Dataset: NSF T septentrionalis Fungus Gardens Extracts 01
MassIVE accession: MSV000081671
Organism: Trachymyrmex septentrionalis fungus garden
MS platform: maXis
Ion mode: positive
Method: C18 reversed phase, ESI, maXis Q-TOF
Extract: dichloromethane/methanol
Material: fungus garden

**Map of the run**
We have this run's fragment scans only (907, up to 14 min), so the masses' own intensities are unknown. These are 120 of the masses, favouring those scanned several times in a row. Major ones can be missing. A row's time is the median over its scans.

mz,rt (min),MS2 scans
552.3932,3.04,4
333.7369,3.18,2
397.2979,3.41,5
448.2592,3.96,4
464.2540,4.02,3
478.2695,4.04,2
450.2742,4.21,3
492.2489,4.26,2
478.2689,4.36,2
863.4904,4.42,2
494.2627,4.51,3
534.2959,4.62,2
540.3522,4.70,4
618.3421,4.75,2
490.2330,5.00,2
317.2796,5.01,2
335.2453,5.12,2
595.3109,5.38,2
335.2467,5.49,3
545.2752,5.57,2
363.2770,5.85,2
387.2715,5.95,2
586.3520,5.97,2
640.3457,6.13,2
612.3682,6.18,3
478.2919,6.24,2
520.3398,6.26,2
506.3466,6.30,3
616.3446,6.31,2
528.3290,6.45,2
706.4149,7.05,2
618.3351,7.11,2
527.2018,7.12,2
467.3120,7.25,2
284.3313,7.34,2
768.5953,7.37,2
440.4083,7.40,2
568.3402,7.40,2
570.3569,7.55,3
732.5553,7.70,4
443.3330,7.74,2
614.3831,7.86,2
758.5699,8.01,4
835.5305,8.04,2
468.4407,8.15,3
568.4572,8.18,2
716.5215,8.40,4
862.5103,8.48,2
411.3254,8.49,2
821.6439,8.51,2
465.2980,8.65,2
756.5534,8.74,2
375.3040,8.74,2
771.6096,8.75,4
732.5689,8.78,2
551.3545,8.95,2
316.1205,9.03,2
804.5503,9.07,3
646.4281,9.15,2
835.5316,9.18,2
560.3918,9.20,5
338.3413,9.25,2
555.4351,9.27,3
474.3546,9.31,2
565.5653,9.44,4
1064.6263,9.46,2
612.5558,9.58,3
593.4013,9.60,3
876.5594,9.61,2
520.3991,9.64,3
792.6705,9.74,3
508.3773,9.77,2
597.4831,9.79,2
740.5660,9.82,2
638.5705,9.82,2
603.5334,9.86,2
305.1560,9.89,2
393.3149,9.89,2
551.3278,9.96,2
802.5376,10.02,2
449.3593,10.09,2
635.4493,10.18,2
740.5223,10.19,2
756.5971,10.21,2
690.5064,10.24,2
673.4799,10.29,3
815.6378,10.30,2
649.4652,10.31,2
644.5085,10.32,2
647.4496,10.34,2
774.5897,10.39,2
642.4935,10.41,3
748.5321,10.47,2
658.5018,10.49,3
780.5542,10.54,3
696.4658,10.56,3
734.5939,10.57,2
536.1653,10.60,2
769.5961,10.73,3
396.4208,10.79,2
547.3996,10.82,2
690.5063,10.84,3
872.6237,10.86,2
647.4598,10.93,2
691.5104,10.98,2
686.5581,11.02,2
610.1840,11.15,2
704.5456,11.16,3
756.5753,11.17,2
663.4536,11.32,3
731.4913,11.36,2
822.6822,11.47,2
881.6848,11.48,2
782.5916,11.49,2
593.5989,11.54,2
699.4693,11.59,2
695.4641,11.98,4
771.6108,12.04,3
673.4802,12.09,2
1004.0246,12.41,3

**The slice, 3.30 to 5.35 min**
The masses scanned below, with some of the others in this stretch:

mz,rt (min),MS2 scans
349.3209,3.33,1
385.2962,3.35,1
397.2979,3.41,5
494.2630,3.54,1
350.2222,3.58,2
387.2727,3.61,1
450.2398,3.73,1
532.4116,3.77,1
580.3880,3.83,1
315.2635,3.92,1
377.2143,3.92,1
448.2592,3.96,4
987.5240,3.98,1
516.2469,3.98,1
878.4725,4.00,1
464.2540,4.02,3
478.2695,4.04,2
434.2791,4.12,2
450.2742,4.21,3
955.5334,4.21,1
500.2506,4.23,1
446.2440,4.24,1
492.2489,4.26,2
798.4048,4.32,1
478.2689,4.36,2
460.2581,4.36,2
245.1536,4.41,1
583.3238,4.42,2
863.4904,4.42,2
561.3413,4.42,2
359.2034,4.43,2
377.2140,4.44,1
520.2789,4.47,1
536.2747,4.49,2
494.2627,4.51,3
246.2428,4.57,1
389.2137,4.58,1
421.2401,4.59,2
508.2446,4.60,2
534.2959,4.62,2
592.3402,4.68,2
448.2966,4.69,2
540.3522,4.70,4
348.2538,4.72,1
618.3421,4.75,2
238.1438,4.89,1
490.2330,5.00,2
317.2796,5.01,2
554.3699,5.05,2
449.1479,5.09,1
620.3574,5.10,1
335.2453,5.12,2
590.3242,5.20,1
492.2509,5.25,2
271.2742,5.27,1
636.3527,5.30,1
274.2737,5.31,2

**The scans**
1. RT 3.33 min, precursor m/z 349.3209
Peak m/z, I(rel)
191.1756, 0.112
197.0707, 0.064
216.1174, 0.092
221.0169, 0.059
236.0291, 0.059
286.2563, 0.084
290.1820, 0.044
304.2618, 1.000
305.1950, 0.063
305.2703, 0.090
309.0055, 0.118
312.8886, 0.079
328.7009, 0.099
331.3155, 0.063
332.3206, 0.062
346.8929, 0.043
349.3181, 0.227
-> Best ion formula, uncertain: C22H41N2O+.
Assigned peaks: 304.2618 C20H34NO+ (C2H7N lost); 349.3181 C22H41N2O+ (precursor)

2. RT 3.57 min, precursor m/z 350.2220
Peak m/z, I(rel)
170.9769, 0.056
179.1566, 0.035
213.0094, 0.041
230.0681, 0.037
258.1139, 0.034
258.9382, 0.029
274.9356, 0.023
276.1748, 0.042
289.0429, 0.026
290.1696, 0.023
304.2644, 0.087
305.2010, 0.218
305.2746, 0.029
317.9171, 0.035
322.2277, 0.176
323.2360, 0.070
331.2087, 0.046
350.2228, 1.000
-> C22H28N3O+; most likely C22H27N3O as [M+H]+. No structure assigned.

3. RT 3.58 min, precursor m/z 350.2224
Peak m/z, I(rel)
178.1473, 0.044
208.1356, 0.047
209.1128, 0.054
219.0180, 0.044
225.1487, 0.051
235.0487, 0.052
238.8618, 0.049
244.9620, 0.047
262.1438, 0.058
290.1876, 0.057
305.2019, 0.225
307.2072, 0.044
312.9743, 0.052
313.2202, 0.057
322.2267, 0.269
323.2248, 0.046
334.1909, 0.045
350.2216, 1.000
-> Best ion formula, uncertain: C22H28N3O+.

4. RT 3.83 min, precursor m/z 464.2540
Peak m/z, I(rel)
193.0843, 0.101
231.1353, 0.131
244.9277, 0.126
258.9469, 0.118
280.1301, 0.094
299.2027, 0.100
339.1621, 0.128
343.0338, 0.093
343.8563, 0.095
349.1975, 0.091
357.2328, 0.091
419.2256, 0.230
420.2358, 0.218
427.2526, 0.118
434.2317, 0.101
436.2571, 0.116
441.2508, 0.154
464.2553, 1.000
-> Best ion formula, uncertain: C27H34N3O4+. This scan alone may not settle the call.

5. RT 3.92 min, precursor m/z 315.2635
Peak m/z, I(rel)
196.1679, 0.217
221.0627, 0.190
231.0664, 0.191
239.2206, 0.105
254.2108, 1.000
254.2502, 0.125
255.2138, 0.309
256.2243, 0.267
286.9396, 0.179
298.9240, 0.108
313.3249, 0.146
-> Best ion formula, uncertain: C17H35N2O3+. Some main peaks are unassigned, so the spectrum may be mixed.

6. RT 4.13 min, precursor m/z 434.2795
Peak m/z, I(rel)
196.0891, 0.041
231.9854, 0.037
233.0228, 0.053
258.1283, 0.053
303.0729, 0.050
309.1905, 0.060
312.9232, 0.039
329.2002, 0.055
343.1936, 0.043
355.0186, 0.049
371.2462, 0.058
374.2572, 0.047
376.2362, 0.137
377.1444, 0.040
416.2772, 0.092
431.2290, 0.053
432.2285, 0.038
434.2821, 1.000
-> Best ion formula, uncertain: C27H36N3O2+.

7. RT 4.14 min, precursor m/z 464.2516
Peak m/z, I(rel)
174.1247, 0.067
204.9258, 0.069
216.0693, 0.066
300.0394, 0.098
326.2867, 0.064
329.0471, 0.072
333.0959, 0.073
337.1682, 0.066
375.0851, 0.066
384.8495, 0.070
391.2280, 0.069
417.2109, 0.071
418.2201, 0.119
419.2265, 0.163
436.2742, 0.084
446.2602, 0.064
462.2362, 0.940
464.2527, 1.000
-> Best ion formula, uncertain: C27H34N3O4+. This scan alone may not settle the call.

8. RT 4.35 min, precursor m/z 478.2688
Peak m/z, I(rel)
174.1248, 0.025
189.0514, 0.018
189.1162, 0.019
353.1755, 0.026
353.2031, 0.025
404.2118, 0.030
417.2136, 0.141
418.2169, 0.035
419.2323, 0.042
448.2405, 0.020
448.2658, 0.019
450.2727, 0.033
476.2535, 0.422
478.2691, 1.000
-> Best ion formula, uncertain: C28H36N3O4+.

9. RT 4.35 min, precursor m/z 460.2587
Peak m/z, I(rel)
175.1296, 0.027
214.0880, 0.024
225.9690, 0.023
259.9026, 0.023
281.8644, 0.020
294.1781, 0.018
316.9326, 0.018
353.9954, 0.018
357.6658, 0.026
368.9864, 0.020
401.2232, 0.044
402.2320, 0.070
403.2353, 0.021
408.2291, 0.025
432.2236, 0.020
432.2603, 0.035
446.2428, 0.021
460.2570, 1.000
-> Best ion formula, uncertain: C28H34N3O3+.

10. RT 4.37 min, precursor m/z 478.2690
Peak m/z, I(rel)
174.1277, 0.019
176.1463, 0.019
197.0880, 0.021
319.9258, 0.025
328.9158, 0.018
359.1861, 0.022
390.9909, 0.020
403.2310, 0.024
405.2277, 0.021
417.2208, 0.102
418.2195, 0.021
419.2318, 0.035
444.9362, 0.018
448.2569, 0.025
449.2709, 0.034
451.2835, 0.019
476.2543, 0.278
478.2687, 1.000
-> Best ion formula, uncertain: C28H36N3O4+.

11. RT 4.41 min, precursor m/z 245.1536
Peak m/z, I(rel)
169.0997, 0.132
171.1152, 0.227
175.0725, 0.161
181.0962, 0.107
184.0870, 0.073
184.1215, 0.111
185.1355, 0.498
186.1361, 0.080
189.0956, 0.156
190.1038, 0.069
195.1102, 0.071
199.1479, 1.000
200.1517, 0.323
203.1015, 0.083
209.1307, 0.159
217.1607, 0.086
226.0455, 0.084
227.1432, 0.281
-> Ion formula C16H21O2+; adduct and structure open.

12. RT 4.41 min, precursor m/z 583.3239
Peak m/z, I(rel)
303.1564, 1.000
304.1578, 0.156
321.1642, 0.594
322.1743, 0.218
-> Ion formula C32H48NaO8+; adduct and structure open. Another ion of the same compound would help confirm this.
Assigned peaks: 303.1564 C16H24NaO4+

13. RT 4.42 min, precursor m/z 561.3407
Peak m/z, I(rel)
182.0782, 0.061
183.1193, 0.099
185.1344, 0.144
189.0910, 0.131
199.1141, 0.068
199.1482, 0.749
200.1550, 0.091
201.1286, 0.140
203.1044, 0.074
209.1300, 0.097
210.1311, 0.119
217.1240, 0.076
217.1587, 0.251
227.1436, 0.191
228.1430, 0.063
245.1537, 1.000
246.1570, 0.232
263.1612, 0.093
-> Ion formula C32H49O8+; adduct and structure open. This scan alone may not settle the call.
Assigned peaks: 189.0910 C12H13O2+; 199.1482 C15H19+; 217.1587 C15H21O+; 227.1436 C16H19O+; 245.1537 C16H21O2+

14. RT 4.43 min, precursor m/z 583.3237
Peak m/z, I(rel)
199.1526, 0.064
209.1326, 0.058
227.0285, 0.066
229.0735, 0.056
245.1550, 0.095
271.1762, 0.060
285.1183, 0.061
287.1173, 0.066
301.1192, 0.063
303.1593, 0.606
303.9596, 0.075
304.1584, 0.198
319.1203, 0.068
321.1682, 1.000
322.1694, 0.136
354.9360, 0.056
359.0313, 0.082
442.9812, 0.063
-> Ion formula C32H48NaO8+; adduct and structure open. This scan alone may not settle the call.
Assigned peaks: 209.1326 C16H17+; 303.1593 C18H23O4+

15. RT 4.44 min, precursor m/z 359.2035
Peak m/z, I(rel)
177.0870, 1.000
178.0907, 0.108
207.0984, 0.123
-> Tentatively COCN(CO)c1nc(N(COC)COC)nc(N(COC)COC)n1 or a related isomer (C14H28N6O6, [M+H-H2O]+). Another ion of the same compound would help confirm this.
Assigned peaks: 177.0870 C6H13N2O4+ (C8H14N4O lost)

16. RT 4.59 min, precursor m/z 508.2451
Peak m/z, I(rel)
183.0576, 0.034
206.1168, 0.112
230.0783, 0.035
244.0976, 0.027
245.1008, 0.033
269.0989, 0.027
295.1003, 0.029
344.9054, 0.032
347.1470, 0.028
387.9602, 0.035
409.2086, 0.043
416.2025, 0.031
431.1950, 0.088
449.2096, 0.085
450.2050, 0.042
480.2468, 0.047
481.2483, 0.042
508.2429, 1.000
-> Best ion formula, uncertain: C28H34N3O6+. This scan alone may not settle the call.

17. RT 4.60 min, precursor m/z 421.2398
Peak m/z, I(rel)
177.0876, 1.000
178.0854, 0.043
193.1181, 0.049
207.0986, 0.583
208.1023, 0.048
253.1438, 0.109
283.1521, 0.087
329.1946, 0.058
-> Likely COCOCN(COC)c1nc(N(COC)COC)nc(N(COC)COC)n1 (C16H32N6O7, [M+H]+). Likely class: Organonitrogen compounds.
Assigned peaks: 178.0854 C10H12NO2+; 193.1181 C7H17N2O4+; 207.0986 C8H11N6O+
Candidates for C16H32N6O7 [M+H]+, with the chance of each: COCOCN(COC)c1nc(N(COC)COC)nc(N(COC)COC)n1: 75%; other: 25%

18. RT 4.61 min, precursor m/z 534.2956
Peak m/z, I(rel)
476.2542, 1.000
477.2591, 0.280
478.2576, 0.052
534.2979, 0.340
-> Best ion formula, uncertain: C31H40N3O5+.
Assigned peaks: 476.2542 C28H34N3O4+ (C3H6O lost); 534.2979 C31H40N3O5+ (precursor)

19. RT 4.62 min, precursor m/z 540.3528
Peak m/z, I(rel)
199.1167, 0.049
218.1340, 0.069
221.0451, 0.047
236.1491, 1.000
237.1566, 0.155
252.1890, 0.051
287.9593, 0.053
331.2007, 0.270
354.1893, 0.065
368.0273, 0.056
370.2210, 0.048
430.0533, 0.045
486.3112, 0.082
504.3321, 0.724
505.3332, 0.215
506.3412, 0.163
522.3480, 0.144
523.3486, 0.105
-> Best ion formula, uncertain: C29H50NO8+. This scan alone may not settle the call.
Assigned peaks: 221.0451 C11H9O5+; 236.1491 C10H22NO5+; 354.1893 C18H28NO6+ (C11H22O2 lost); 370.2210 C19H32NO6+ (C10H18O2 lost); 504.3321 C29H46NO6+ (2 H2O lost); 523.3486 C29H49NO7+•

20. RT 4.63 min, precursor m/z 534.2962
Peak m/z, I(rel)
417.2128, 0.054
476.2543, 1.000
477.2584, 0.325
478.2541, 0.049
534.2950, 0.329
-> Best ion formula, uncertain: C31H40N3O5+.
Assigned peaks: 476.2543 C28H34N3O4+ (C3H6O lost); 534.2950 C31H40N3O5+ (precursor)

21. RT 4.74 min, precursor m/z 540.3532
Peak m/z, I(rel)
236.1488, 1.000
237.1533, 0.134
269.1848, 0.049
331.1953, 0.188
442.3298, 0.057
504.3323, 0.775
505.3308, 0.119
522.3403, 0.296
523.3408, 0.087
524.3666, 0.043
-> Best ion formula, uncertain: C29H50NO8+.
Assigned peaks: 236.1488 C10H22NO5+; 442.3298 C28H44NO3+; 504.3323 C29H46NO6+ (2 H2O lost); 522.3403 C29H48NO7+ (H2O lost)

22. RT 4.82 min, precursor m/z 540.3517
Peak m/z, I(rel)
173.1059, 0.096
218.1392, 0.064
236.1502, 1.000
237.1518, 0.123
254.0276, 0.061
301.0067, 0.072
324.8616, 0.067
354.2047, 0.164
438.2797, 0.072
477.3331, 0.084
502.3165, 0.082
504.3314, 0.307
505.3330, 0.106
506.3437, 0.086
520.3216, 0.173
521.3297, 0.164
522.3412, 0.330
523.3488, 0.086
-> Best ion formula, uncertain: C29H50NO8+.

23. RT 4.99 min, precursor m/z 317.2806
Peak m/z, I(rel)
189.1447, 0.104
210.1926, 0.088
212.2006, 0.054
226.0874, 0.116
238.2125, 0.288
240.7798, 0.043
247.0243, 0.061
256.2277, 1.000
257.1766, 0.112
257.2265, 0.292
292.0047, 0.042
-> Best ion formula, uncertain: C17H37N2O3+.
Assigned peaks: 212.2006 C13H26NO+ (C4H11NO2 lost); 256.2277 C15H30NO2+ (C2H7NO lost)
Candidates for C17H36N2O3 [M+H]+, with the chance of each: C[N+](C)([O-])CCCNC(=O)CCCCCCCCCCCO (in silico): 10%; other: 90%

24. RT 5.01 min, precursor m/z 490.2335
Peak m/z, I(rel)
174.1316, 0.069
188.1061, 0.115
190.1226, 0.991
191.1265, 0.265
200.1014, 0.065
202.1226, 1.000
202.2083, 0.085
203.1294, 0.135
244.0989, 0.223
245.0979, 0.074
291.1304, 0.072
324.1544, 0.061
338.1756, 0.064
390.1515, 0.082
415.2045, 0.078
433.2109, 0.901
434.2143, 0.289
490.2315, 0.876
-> Best ion formula, uncertain: C28H32N3O5+. Another ion of the same compound would help confirm this.
Assigned peaks: 188.1061 C12H14NO+; 190.1226 C12H16NO+; 202.1226 C13H16NO+; 203.1294 C13H17NO+•; 244.0989 C17H12N2+•; 324.1544 C15H22N3O5+ (C13H10 lost); 338.1756 C21H24NO3+ (C7H8N2O2 lost); 433.2109 C26H29N2O4+ (C2H3NO lost); 490.2315 C28H32N3O5+ (precursor)

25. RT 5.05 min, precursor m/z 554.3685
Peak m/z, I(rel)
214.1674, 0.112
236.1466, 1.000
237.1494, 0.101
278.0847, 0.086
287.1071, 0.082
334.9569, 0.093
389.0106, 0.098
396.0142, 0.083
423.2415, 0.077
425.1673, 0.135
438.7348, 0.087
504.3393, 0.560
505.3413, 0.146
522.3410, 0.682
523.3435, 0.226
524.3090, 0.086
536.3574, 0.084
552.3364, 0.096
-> Best ion formula, uncertain: C30H52NO8+. Some main peaks are unassigned, so the spectrum may be mixed.

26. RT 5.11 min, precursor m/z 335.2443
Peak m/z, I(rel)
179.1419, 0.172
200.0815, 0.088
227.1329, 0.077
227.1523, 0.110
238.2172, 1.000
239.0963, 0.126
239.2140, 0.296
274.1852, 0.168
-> Best ion formula, uncertain: C18H31N4O2+. Another ion of the same compound would help confirm this.
Assigned peaks: 238.2172 C15H28NO+ (C3H3N3O lost)

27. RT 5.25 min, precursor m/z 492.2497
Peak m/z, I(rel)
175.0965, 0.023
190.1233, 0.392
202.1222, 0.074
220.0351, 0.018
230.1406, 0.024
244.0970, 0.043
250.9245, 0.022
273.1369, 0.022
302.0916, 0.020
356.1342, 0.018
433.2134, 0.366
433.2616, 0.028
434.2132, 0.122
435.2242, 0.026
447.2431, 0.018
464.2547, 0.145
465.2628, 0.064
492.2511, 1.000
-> C28H34N3O5+; most likely C28H33N3O5 as [M+H]+. No structure assigned.
Assigned peaks: 175.0965 C8H15O4+; 190.1233 C12H16NO+; 202.1222 C13H16NO+; 220.0351 C9H6N3O4+; 244.0970 C14H14NO3+; 302.0916 C18H12N3O2+ (C10H22O3 lost); 433.2134 C26H29N2O4+ (C2H5NO lost); 464.2547 C27H34N3O4+ (CO lost); 492.2511 C28H34N3O5+ (precursor)
Candidates for C28H33N3O5 [M+H]+, with the chance of each: Paraherquamide H, CC1CC(=O)N2CC34CC5(C(O)=Nc6c5ccc5c6OC=CC(C)(C)O5)C(C)(C)C3CC12C(=O)N4C: 7%; Mangrovamide D, CC1CC23CC4C(CN2C1=O)(CC1(C(=O)Nc2c1ccc1c2C(=O)CC(C)(C)O1)C4(C)C)N(C)C3=O: 6%; Paraherquamide D, CN1C(=O)C23CC4C1(CN2CCC31CO1)CC1(C(=O)Nc2c1ccc1c2OC=CC(C)(C)O1)C4(C)C: 4%; other: 83%

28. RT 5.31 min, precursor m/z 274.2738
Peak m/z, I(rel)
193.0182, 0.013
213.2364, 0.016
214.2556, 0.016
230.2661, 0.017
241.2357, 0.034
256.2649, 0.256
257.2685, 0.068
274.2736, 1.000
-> Ion formula C16H36NO2+; adduct and structure open. This scan alone may not settle the call.

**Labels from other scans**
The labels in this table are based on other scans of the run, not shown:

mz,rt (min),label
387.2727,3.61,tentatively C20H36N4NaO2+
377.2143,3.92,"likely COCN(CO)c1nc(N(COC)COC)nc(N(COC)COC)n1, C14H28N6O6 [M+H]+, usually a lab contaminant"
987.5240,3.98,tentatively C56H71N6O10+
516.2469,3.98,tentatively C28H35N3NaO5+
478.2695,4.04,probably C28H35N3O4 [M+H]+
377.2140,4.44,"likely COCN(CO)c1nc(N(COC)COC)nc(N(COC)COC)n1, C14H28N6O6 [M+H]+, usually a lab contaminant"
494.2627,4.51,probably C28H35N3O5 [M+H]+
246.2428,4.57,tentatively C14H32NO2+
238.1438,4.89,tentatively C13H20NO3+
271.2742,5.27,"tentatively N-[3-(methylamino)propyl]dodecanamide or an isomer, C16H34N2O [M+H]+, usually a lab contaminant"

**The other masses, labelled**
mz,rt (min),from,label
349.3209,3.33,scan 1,tentatively C22H41N2O+
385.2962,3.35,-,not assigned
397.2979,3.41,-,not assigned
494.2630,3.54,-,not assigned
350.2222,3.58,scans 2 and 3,probably C22H27N3O [M+H]+
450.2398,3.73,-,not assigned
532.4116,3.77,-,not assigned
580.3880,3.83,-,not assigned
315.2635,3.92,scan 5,tentatively C17H35N2O3+ (the spectrum may be mixed)
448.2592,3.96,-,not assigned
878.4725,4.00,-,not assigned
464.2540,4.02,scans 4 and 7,tentatively C27H34N3O4+
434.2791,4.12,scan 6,tentatively C27H36N3O2+
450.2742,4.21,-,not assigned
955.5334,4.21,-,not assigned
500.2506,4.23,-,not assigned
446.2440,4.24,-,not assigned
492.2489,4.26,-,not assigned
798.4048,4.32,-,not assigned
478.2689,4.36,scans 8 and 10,tentatively C28H36N3O4+
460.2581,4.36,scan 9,tentatively C28H34N3O3+
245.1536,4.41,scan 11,probably C16H21O2+
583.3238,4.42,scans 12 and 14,probably C32H48NaO8+
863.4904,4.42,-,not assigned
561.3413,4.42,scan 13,probably C32H49O8+
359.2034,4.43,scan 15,"tentatively COCN(CO)c1nc(N(COC)COC)nc(N(COC)COC)n1 or an isomer, C14H28N6O6 [M+H-H2O]+, usually a lab contaminant"
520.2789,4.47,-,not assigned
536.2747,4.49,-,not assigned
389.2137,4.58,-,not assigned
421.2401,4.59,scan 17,"likely COCOCN(COC)c1nc(N(COC)COC)nc(N(COC)COC)n1, C16H32N6O7 [M+H]+, usually a lab contaminant"
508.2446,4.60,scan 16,tentatively C28H34N3O6+
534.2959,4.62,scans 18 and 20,tentatively C31H40N3O5+
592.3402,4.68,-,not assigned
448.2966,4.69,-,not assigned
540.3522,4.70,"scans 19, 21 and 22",tentatively C29H50NO8+
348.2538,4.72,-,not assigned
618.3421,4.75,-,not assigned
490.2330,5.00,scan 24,tentatively C28H32N3O5+
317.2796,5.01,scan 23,tentatively C17H37N2O3+
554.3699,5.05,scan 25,tentatively C30H52NO8+ (the spectrum may be mixed)
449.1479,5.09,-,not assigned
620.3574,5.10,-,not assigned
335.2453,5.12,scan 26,tentatively C18H31N4O2+
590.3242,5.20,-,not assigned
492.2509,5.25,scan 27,probably C28H33N3O5 [M+H]+
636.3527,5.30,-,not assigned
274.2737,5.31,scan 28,probably C16H36NO2+